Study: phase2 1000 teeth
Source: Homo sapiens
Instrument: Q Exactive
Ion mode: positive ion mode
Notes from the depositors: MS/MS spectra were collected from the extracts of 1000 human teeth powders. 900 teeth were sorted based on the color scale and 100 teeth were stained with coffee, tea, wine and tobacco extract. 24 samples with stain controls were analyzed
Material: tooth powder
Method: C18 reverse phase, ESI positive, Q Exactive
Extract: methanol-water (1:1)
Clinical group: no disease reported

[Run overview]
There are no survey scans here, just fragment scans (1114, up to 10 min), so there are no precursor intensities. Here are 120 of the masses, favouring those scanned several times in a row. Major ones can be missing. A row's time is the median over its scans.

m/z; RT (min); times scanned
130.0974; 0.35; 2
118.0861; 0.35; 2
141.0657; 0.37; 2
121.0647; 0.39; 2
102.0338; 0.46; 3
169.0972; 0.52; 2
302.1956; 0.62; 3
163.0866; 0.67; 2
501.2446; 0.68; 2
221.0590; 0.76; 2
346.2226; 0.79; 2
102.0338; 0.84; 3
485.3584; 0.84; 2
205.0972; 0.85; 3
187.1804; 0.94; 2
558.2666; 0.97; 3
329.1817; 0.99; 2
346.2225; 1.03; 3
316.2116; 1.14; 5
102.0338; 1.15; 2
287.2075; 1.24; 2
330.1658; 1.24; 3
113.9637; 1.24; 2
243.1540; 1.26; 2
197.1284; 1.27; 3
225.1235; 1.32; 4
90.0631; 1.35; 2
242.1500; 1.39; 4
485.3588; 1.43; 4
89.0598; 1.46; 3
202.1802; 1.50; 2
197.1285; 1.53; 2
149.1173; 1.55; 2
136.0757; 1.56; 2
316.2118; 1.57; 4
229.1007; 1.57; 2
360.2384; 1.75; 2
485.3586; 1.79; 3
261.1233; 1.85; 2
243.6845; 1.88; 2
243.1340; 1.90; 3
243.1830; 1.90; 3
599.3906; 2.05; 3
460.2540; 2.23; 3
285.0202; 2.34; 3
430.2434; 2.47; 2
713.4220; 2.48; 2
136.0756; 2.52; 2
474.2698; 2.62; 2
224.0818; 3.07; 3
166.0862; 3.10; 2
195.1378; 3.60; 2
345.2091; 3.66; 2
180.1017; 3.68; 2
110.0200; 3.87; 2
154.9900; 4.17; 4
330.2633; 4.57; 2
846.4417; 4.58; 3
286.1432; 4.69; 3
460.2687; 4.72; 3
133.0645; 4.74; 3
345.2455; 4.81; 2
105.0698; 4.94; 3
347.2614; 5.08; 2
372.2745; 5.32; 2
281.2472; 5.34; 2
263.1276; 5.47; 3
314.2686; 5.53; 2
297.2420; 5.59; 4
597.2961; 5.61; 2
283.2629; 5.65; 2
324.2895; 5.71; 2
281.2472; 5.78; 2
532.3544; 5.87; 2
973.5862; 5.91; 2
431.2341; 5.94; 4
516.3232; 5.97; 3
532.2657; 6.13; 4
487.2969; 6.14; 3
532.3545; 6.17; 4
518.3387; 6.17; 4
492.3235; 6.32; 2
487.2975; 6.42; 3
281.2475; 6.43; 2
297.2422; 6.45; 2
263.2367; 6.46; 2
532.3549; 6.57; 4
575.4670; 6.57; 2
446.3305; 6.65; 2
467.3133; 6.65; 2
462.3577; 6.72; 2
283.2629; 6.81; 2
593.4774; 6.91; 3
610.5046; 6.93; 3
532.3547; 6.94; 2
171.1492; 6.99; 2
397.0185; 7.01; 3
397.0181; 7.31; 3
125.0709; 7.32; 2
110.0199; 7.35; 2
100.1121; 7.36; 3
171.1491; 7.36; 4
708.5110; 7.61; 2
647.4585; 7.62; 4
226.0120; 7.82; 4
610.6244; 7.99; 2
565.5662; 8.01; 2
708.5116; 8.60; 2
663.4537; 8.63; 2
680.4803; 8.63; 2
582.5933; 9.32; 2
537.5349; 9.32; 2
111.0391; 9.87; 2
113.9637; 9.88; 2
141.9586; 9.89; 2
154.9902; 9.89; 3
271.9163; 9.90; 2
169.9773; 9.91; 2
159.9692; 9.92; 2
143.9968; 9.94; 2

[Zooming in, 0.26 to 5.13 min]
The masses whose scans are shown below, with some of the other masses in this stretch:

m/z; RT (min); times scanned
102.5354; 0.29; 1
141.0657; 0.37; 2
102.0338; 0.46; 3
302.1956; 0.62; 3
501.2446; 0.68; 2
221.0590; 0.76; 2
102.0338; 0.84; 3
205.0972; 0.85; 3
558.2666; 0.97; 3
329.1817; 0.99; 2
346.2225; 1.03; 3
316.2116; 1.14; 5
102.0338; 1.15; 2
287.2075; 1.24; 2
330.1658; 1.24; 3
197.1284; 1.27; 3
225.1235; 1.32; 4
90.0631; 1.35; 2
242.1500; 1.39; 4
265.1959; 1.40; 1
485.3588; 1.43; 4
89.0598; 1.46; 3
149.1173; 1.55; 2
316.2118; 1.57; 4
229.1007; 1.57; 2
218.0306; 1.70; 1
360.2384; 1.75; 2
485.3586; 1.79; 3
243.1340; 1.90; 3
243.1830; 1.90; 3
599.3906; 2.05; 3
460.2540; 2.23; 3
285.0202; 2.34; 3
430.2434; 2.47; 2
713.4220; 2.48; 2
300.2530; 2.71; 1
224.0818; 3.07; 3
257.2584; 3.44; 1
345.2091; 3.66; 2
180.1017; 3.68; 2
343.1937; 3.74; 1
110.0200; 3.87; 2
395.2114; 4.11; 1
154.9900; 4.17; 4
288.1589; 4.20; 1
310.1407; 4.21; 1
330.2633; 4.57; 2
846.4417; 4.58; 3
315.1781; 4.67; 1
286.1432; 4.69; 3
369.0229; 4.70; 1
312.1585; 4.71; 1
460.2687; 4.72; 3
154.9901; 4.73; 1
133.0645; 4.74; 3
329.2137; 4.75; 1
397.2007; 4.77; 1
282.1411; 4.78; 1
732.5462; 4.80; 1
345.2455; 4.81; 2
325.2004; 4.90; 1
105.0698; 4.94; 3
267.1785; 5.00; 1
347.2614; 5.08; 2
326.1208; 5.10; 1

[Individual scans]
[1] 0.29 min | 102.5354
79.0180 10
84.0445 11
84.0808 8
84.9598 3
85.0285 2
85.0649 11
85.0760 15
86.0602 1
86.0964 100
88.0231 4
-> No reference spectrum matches. No formula scored well.

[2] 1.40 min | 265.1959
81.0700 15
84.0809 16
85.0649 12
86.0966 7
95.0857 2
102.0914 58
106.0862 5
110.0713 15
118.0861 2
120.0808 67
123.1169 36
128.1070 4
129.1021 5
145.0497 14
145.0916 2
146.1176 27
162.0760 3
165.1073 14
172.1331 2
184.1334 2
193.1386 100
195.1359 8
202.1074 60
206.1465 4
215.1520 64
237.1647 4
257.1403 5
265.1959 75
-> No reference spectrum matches. No formula scored well. Fragments with one fitting formula: 146.1176 C7H16NO2+, 102.0914 C5H12NO+, 86.0966 C5H12N+, 81.0700 C6H9+.

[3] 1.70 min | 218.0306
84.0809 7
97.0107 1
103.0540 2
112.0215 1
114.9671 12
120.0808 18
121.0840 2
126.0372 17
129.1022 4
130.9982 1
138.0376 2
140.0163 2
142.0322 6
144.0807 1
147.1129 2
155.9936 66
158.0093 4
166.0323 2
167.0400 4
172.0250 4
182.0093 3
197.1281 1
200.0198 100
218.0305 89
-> Likely formula C8H11NO2S2 ([M+H]+, ion C8H12NO2S2+).
Peak assignments:
84.0809 C5H10N+ (loss of C3H2O2S2)
114.9671 C4H3S2+ (loss of C4H9NO2)
120.0808 C8H10N+ (loss of H2O2S2)
126.0372 C6H8NS+ (loss of C2H4O2S)
142.0322 C6H8NOS+ (loss of C2H4OS)
155.9936 C6H6NS2+ (loss of C2H6O2)
158.0093 C6H8NS2+ (loss of C2H4O2)
172.0250 C7H10NS2+ (loss of CH2O2)
200.0198 C8H10NOS2+ (loss of H2O)
218.0305 C8H12NO2S2+ (precursor)

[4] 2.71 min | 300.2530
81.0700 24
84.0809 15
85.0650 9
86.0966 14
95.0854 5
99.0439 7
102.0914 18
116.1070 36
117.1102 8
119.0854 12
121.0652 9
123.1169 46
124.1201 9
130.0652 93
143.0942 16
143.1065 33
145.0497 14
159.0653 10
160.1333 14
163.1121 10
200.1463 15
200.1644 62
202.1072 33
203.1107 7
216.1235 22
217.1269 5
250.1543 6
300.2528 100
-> Ion formula probably C17H34NO3+.
Peak assignments:
81.0700 C6H9+
84.0809 C5H10N+
85.0650 C5H9O+
86.0966 C5H12N+
95.0854 C7H11+
99.0439 C5H7O2+
102.0914 C5H12NO+ (loss of C12H22O2)
116.1070 C6H14NO+ (loss of C11H20O2)
119.0854 C9H11+
121.0652 C8H9O+
123.1169 C9H15+ (loss of C8H19NO3)
143.1065 C8H15O2+ (loss of C9H19NO)
160.1333 C8H18NO2+ (loss of C9H16O)
163.1121 C11H15O+
200.1644 C11H22NO2+ (loss of C6H12O)
300.2528 C17H34NO3+ (precursor)

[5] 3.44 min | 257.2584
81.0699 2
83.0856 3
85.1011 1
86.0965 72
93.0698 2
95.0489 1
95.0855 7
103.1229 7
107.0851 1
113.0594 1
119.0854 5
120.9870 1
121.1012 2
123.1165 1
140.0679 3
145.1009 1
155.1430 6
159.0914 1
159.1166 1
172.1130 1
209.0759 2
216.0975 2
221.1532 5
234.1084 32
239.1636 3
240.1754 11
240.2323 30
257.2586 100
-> Tentatively N-(5-aminopentyl)decanamide, CCCCCCCCCC(=O)NCCCCCN or a related isomer (C15H32N2O, [M+H]+). This structure is predicted, not taken from a compound database. Class: Fatty Acyls.
Peak assignments:
86.0965 C5H12N+ (loss of C10H21NO)
95.0855 C7H11+
103.1229 C5H15N2+ (loss of C10H18O)
119.0854 C9H11+
155.1430 C10H19O+ (loss of C5H14N2)
240.2323 C15H30NO+ (loss of NH3)
257.2586 C15H33N2O+ (precursor)

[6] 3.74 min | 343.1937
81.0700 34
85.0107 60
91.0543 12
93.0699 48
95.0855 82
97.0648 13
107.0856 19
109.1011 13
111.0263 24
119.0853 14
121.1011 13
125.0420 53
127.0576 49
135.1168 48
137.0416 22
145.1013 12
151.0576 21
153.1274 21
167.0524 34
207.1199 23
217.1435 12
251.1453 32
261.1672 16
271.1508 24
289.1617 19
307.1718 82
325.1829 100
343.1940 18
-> Ion formula probably C18H31O4S+.
Peak assignments:
81.0700 C6H9+
85.0107 C4H5S+
91.0543 C7H7+
93.0699 C7H9+
95.0855 C7H11+
97.0648 C6H9O+
107.0856 C8H11+
109.1011 C8H13+
111.0263 C6H7S+
119.0853 C9H11+
121.1011 C9H13+
125.0420 C7H9S+
127.0576 C7H11S+
135.1168 C10H15+
137.0416 C8H9S+
145.1013 C11H13+
151.0576 C9H11S+ (loss of C9H20O4)
153.1274 C10H17O+ (loss of C8H14O3S)
167.0524 C9H11OS+ (loss of C9H20O3)
207.1199 C13H19S+ (loss of C5H12O4)
217.1435 C11H21O4+ (loss of C7H10S)
251.1453 C15H23OS+ (loss of C3H8O3)
261.1672 C17H25S+
271.1508 C18H23S+
289.1617 C18H25OS+ (loss of 3 H2O)
307.1718 C18H27O2S+ (loss of 2 H2O)
325.1829 C18H29O3S+ (loss of H2O)
343.1940 C18H31O4S+ (precursor)

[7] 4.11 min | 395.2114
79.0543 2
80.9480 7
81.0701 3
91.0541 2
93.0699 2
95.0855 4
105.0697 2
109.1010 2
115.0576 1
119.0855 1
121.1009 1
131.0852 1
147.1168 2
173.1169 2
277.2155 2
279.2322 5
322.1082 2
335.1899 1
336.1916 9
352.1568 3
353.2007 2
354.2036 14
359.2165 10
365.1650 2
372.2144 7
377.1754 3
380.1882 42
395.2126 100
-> Ion formula probably C27H27N2O+.

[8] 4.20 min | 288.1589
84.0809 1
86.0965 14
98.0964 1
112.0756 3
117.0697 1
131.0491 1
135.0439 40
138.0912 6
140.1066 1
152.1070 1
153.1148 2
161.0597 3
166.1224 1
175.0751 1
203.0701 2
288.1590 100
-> [M+H]+, C17H21NO3, N1(C(=O)C=CCCc2ccc3c(c2)OCO3)CCCCC1, Piperanine [level 2].
Peak assignments:
84.0809 C5H10N+ tetrahydropyridinium (piperidine type)
86.0965 C5H12N+ (*N1CCCCC1)
98.0964 C6H12N+ (loss of C11H10O3)
112.0756 C6H10NO+ (*C(=O)N1CCCCC1)
117.0697 C9H9+ (loss of C8H13NO3)
131.0491 C9H7O+ (loss of C8H15NO2)
135.0439 C8H7O2+ methylenedioxybenzyl or methoxybenzoyl
138.0912 C8H12NO+ (*C=CC(=O)N1CCCCC1)
140.1066 C8H14NO+ (*C=CC(=O)N1CCCCC1)
152.1070 C9H14NO+ (*CC=CC(=O)N1CCCCC1)
161.0597 C10H9O2+ (loss of C7H13NO)
166.1224 C10H16NO+ (*CCC=CC(=O)N1CCCCC1)
175.0751 C11H11O2+ (*C=CCCc1ccc2c(c1)OCO2)
203.0701 C12H11O3+ (*C(=O)C=CCCc1ccc2c(c1)OCO2)
288.1590 C17H22NO3+ (precursor)

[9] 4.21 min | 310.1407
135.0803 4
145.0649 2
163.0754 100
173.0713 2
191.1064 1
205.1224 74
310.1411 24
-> Comes out with scan 8, and the two masses fit one molecule, C17H21NO3, as [M+H]+ there and [M+Na]+ here. [M+Na]+ of C17H21NO3, probably Piperanine, O=C(C=CCCc1ccc2c(c1)OCO2)N1CCCCC1. Class: Benzodioxoles. Another ion of the same compound would help confirm this.
Peak assignments:
135.0803 C9H11O+ (loss of C8H10NNaO2)
163.0754 C10H11O2+ (loss of C7H10NNaO)
205.1224 C13H17O2+ (loss of C4H4NNaO)
310.1411 C17H21NNaO3+ (precursor)

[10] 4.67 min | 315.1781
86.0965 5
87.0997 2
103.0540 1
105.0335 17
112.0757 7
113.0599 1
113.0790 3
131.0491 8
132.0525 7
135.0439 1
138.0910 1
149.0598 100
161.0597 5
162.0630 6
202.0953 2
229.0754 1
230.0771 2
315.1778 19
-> Ion formula probably C19H24NO3+. What was isolated is the M+1 isotope of that ion.

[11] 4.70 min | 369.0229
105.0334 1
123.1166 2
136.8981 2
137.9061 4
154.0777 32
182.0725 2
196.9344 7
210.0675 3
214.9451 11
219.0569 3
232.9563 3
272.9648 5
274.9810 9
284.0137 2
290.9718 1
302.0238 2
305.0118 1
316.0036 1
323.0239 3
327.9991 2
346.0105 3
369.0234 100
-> Reads as inorganic or metal-containing ion.

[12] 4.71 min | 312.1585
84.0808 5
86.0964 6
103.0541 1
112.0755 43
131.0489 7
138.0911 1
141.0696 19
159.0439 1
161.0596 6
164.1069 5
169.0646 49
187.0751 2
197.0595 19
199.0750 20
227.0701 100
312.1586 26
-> [M+H]+ of C19H21NO3, probably Piperettine, O=C(C=CC=CC=Cc1ccc2c(c1)OCO2)N1CCCCC1. Class: Benzodioxoles.
Peak assignments:
84.0808 C5H10N+ tetrahydropyridinium (piperidine type)
86.0964 C5H12N+ (*N1CCCCC1)
112.0755 C6H10NO+ (*C(=O)N1CCCCC1)
131.0489 C9H7O+ (loss of C10H15NO2)
141.0696 C11H9+ (loss of C8H13NO3)
161.0596 C10H9O2+ (loss of C9H13NO)
164.1069 C10H14NO+ (*C=CC=CC(=O)N1CCCCC1)
169.0646 C12H9O+ (loss of C7H13NO2)
197.0595 C13H9O2+ (loss of C6H13NO)
199.0750 C13H11O2+ (*C=CC=CC=Cc1ccc2c(c1)OCO2)
227.0701 C14H11O3+ (*C(=O)C=CC=CC=Cc1ccc2c(c1)OCO2)
312.1586 C19H22NO3+ (precursor)
Possible structures for C19H21NO3 [M+H]+ (probability):
Piperettine, O=C(C=CC=CC=Cc1ccc2c(c1)OCO2)N1CCCCC1 (0.72)
something else (0.28)

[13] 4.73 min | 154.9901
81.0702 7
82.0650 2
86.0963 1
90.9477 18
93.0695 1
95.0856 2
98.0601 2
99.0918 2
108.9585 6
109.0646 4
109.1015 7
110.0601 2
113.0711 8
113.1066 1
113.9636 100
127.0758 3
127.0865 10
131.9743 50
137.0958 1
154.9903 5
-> Reads as inorganic or metal-containing ion.

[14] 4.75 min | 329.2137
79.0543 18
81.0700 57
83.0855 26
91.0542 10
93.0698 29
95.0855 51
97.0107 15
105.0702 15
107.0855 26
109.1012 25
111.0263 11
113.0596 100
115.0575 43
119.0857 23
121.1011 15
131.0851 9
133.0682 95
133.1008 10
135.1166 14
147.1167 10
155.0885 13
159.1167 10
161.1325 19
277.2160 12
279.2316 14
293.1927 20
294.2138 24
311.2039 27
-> Ion formula probably C18H33O3S+. This scan alone may not settle the call.
Peak assignments:
79.0543 C6H7+
81.0700 C6H9+
83.0855 C6H11+
91.0542 C7H7+
93.0698 C7H9+
95.0855 C7H11+
97.0107 C5H5S+
105.0702 C8H9+
107.0855 C8H11+
109.1012 C8H13+
111.0263 C6H7S+
113.0596 C6H9O2+
115.0575 C6H11S+
119.0857 C9H11+
121.1011 C9H13+
131.0851 C10H11+
133.0682 C6H13OS+ (loss of C12H20O2)
133.1008 C10H13+
135.1166 C10H15+ (loss of C8H18O3S)
147.1167 C11H15+
155.0885 C9H15S+ (loss of C9H18O3)
159.1167 C12H15+
161.1325 C12H17+
277.2160 C18H29O2+
279.2316 C18H31O2+ (loss of H2OS)
293.1927 C18H29OS+ (loss of 2 H2O)
311.2039 C18H31O2S+ (loss of H2O)

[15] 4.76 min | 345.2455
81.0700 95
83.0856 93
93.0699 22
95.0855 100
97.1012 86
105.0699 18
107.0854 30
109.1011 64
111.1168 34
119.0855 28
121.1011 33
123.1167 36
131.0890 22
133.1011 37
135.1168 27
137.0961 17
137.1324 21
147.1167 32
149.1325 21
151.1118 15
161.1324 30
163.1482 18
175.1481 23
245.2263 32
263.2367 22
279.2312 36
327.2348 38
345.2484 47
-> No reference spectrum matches. Candidate ion formulas, none certain: C19H37O3S+ 0.71. If C19H37O3S+: assigned ions: 327.2348 C19H35O2S+, 279.2312 C18H31O2+, 263.2367 C18H31O+, 245.2263 C18H29+, 175.1481 C13H19+, 163.1482 C12H19+, 161.1324 C12H17+, 151.1118 C10H15O+, 149.1325 C11H17+, 147.1167 C11H15+, 137.1324 C10H17+, 137.0961 C9H13O+, 135.1168 C10H15+, 133.1011 C10H13+, 131.0890 C7H15S+, 123.1167 C9H15+, 121.1011 C9H13+, 119.0855 C9H11+, 111.1168 C8H15+, 109.1011 C8H13+, 107.0854 C8H11+, 105.0699 C8H9+, 97.1012 C7H13+, 95.0855 C7H11+, 93.0699 C7H9+, 83.0856 C6H11+, 81.0700 C6H9+. Losses from the precursor: H2O to 327.2348.

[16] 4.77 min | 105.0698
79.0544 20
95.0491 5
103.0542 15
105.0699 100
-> Ion formula C8H9+; adduct and structure open.

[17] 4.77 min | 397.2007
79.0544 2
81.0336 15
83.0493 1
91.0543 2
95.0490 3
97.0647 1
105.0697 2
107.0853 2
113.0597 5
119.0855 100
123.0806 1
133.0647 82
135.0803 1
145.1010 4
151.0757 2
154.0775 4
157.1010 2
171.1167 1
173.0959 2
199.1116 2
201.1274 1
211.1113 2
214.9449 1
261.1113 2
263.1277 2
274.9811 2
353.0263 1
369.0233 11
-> Ion formula probably C24H29O5+. This scan alone may not settle the call.
Peak assignments:
81.0336 C5H5O+
113.0597 C6H9O2+
119.0855 C9H11+
133.0647 C9H9O+
Possible structures for C24H30O6 [M+H-H2O]+ (probability):
Dimethyldibenzylidene sorbitol, Cc1ccc(C2OC3COC(c4ccc(C)c(C)c4)OC3C(C(O)CO)O2)cc1C (0.17)
Cc1ccc(C)c(C2OC3COC(c4cc(C)ccc4C)OC3C(C(O)CO)O2)c1 (0.06)
something else (0.77)

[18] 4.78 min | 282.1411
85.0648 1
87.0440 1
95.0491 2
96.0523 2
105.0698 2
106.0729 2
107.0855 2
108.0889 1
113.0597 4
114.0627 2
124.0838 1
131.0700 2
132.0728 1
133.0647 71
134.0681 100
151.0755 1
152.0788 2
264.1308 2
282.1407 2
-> Ion formula probably C15H21O5+. What was isolated is the M+1 isotope of that ion.

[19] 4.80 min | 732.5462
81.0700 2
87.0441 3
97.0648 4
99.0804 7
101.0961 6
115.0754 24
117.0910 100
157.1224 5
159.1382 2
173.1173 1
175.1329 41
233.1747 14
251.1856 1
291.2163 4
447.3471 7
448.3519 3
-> [M+NH4]+ of C36H74O13, probably PPG (12), CC(O)COC(C)COC(C)COC(C)COC(C)COC(C)COC(C)COC(C)COC(C)COC(C)COC(C)COC(C)CO. Class: Organooxygen compounds.
Peak assignments:
97.0648 C6H9O+
99.0804 C6H11O+
101.0961 C6H13O+
115.0754 C6H11O2+
117.0910 C6H13O2+
157.1224 C9H17O2+
175.1329 C9H19O3+
233.1747 C12H25O4+
Possible structures for C36H74O13 [M+NH4]+ (probability):
PPG (12), CC(O)COC(C)COC(C)COC(C)COC(C)COC(C)COC(C)COC(C)COC(C)COC(C)COC(C)COC(C)CO (0.89)
something else (0.11)

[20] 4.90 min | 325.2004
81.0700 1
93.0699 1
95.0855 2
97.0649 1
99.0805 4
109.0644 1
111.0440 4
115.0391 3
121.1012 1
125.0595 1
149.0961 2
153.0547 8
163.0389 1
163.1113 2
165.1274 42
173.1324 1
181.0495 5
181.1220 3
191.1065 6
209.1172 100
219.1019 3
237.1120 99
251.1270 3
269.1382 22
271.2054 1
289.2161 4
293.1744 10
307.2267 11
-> Ion formula probably C18H29O5+.
Peak assignments:
99.0805 C6H11O+
111.0440 C6H7O2+
153.0547 C8H9O3+ (loss of C10H20O2)
165.1274 C11H17O+ (loss of C7H12O4)
181.0495 C9H9O4+ (loss of C9H20O)
191.1065 C12H15O2+ (loss of C6H14O3)
209.1172 C12H17O3+ (loss of C6H12O2)
237.1120 C13H17O4+ (loss of C5H12O)
269.1382 C14H21O5+ (loss of C4H8)
293.1744 C17H25O4+ (loss of CH4O)

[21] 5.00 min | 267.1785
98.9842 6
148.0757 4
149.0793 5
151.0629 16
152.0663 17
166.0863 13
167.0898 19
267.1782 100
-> Ion formula probably C15H24NO3+. What was isolated is the M+1 isotope of that ion.

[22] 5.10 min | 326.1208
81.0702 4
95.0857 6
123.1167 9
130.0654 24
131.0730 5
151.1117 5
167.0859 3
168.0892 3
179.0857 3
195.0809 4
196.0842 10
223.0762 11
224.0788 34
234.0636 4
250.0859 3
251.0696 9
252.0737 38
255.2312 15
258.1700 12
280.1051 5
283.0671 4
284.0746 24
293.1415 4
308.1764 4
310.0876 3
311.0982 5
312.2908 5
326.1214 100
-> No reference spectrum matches. No formula scored well. Losses from the precursor: C3H6 to 284.0746. Fragments with one fitting formula: 130.0654 C9H8N+, 123.1167 C9H15+, 95.0857 C7H11+, 81.0702 C6H9+. Often a marker: 130.0654 (indole methylene); isomers are possible.

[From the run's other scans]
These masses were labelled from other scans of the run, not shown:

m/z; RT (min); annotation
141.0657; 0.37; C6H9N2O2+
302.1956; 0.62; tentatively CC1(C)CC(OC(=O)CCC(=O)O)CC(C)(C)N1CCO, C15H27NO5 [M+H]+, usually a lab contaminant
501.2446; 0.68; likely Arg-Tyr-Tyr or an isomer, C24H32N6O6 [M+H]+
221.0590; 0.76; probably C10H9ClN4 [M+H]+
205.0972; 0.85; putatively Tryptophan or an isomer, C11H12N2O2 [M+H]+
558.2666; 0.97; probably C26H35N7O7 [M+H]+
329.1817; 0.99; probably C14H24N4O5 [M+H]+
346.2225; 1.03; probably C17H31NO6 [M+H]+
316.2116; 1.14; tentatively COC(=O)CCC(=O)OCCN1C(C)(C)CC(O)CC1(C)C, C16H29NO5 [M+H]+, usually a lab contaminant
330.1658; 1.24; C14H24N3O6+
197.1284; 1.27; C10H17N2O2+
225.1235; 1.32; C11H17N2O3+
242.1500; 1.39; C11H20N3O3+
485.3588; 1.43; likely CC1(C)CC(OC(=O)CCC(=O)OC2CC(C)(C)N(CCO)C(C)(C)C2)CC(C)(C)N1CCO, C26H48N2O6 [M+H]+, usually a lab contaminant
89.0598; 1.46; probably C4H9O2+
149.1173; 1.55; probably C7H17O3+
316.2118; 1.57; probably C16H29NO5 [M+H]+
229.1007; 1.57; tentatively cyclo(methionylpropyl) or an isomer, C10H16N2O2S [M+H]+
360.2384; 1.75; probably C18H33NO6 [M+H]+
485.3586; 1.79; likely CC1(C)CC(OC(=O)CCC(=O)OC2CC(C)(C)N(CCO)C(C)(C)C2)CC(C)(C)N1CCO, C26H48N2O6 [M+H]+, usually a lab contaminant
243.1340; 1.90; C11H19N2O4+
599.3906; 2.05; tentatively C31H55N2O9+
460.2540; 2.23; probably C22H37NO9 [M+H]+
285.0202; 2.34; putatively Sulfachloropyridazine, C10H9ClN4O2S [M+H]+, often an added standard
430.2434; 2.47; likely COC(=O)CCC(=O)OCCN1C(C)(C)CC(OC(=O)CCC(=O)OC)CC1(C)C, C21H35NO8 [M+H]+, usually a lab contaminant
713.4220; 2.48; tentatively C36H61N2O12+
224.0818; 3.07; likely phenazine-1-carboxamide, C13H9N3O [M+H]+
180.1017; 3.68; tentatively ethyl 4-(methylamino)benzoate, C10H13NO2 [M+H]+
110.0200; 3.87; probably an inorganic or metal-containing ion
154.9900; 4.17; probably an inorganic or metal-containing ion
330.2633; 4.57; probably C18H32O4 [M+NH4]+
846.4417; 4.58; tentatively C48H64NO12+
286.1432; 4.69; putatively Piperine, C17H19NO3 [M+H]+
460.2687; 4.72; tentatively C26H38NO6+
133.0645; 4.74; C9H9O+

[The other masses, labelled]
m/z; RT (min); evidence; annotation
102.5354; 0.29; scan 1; unlabelled
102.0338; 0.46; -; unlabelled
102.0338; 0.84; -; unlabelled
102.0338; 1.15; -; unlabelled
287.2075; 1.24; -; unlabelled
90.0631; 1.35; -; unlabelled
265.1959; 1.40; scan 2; unlabelled
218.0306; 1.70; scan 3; probably C8H11NO2S2 [M+H]+
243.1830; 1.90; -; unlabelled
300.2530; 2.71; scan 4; tentatively C17H34NO3+
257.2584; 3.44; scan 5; tentatively N-(5-aminopentyl)decanamide or an isomer, C15H32N2O [M+H]+
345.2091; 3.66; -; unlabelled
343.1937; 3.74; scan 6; tentatively C18H31O4S+
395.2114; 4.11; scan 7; tentatively C27H27N2O+
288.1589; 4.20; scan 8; putatively Piperanine, C17H21NO3 [M+H]+
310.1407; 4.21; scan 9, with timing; probably [M+Na]+ of the molecule that gives 288.1589 (putatively Piperanine)
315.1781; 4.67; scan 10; perhaps an isotope peak of C19H24NO3+
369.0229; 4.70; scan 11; probably an inorganic or metal-containing ion
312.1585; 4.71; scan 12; likely Piperettine, C19H21NO3 [M+H]+
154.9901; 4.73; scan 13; probably an inorganic or metal-containing ion
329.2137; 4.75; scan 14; tentatively C18H33O3S+
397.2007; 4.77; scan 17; tentatively C24H29O5+
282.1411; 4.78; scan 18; perhaps an isotope peak of C15H21O5+
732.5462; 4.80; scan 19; likely PPG (12), C36H74O13 [M+NH4]+, usually a lab contaminant
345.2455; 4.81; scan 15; unlabelled
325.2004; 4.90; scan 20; tentatively C18H29O5+
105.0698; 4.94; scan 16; probably C8H9+
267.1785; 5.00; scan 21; perhaps an isotope peak of C15H24NO3+
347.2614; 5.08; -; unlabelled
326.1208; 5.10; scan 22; unlabelled

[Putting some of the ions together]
- At 4.20 min, 2 masses probably come from one molecule, putatively Piperanine (C17H21NO3): 288.1589 [M+H]+ and 310.1407 [M+Na]+.